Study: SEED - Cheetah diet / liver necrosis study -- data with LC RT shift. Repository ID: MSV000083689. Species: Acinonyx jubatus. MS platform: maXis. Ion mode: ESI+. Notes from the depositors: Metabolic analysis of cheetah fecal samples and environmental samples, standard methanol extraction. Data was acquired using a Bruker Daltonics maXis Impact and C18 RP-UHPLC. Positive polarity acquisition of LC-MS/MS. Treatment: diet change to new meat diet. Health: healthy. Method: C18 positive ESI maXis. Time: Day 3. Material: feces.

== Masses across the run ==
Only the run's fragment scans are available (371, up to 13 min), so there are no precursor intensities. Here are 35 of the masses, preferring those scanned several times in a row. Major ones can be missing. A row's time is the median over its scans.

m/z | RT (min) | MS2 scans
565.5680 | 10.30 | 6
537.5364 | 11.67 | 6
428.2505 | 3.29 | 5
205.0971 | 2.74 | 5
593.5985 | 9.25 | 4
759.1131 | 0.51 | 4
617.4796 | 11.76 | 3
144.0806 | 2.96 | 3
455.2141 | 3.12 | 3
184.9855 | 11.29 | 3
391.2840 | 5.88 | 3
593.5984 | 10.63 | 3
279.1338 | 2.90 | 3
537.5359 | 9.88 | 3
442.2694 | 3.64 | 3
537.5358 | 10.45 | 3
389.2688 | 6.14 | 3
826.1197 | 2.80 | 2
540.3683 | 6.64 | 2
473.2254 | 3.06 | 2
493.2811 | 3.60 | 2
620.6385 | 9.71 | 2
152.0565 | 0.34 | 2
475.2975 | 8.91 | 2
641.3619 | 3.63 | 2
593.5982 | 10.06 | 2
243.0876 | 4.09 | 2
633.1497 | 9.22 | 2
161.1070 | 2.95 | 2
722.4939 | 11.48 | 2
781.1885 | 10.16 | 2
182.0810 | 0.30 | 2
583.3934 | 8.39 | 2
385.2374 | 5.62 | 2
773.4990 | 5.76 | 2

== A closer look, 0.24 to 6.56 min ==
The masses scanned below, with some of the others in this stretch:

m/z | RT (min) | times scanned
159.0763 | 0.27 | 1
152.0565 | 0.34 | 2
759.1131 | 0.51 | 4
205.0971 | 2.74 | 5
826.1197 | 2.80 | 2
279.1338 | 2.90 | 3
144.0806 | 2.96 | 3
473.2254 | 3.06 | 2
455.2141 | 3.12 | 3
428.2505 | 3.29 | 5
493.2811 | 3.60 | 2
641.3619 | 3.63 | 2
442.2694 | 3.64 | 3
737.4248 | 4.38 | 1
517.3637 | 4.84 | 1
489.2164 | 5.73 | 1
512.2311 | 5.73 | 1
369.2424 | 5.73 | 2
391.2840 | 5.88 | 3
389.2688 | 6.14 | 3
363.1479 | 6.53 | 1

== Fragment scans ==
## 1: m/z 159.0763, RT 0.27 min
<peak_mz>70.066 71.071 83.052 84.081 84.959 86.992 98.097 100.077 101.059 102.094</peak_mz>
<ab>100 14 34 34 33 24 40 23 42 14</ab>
Ion C6H11N2O3+, likely [M+H]+ of C6H10N2O3; structure open.

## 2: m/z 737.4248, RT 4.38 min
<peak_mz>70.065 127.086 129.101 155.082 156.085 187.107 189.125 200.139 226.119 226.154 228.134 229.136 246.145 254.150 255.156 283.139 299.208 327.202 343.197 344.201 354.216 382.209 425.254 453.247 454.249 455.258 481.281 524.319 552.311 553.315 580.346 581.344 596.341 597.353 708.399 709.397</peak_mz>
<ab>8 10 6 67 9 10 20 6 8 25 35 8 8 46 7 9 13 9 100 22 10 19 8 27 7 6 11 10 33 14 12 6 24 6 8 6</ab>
By mass alone: 155.082 C7H11N2O2+, 70.065 C4H8N+. Formula: undetermined. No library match.

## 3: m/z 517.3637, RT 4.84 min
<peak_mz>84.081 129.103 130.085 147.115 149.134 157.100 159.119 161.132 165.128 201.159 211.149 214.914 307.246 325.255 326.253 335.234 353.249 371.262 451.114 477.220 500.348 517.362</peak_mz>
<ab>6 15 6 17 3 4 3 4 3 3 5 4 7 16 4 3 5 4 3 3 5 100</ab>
Ion formula probably C30H49N2O5+.

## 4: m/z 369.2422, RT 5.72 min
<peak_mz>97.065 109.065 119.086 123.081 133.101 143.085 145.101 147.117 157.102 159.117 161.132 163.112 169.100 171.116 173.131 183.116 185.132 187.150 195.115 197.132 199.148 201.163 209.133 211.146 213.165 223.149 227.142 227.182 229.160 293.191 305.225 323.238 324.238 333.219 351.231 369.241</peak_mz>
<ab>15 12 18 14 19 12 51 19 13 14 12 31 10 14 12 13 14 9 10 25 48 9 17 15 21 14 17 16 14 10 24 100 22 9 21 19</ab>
Composition C24H33O3+; not identified further. (p = 1.00). Likely class: Steroids and steroid derivatives.
Possible structures for C24H34O4 [M+H-H2O]+ (probability): 3,12-Dioxochol-4-en-24-oic Acid, CC(CCC(=O)O)C1CCC2C3CCC4=CC(=O)CCC4(C)C3CC(=O)C12C 0.17 | not listed 0.83
Fragment ions: 97.065 C6H9O+ | 109.065 C7H9O+ | 119.086 C9H11+ | 123.081 C8H11O+ | 133.101 C10H13+ | 143.085 C11H11+ | 145.101 C11H13+ | 147.117 C11H15+ | 159.117 C12H15+ | 161.132 C12H17+ | 163.112 C11H15O+ | 169.100 C13H13+ | 171.116 C13H15+ | 173.131 C13H17+ | 183.116 C14H15+ | 185.132 C14H17+ | 197.132 C15H17+ | 199.148 C15H19+ | 201.163 C15H21+ | 209.133 C16H17+ | 213.165 C16H21+ | 293.191 C21H25O+ loss of C3H8O2 | 351.231 C24H31O2+ loss of H2O | 369.241 C24H33O3+ (precursor)

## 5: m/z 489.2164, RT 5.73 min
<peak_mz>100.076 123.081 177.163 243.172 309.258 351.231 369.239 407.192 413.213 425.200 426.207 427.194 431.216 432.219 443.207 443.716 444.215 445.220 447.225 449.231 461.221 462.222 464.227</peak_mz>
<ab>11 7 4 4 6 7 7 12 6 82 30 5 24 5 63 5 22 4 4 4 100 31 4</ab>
Neutral losses: CO to 461.221, CH2O2 + H2O to 425.200. By mass alone: 123.081 C8H11O+, 100.076 C5H10NO+. Formula: undetermined. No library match.

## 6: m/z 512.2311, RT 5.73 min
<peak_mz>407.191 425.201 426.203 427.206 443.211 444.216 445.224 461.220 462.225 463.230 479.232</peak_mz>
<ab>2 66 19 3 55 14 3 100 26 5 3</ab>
Tentative formulas, best first: C25H38NO8S+, score 0.31. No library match.

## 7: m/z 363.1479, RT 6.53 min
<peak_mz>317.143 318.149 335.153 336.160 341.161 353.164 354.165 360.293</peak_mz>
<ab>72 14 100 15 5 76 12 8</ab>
Neutral losses: CO to 335.153, CH2O2 to 317.143. Formula: undetermined. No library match.

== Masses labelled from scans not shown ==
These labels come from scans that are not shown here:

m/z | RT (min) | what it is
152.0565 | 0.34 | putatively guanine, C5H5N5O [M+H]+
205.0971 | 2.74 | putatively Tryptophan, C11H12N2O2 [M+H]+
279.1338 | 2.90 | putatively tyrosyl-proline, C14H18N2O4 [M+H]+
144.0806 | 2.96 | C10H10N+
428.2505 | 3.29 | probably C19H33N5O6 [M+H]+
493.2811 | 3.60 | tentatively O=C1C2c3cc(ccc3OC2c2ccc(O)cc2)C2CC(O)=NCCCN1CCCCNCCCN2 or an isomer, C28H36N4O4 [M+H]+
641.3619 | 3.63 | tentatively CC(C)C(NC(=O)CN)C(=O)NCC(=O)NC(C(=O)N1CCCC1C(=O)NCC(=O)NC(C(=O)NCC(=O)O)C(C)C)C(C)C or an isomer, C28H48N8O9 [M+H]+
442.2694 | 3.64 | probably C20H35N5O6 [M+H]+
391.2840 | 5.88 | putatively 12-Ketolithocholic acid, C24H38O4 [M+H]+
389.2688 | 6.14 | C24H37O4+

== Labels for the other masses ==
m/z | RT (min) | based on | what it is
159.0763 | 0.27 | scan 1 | probably C6H10N2O3 [M+H]+
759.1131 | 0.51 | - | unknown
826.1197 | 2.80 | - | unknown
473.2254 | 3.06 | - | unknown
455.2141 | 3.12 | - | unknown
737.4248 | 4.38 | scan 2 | unknown
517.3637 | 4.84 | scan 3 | tentatively C30H49N2O5+
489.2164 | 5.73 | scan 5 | unknown
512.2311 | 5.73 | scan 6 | unknown
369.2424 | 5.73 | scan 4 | C24H33O3+
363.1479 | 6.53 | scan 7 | unknown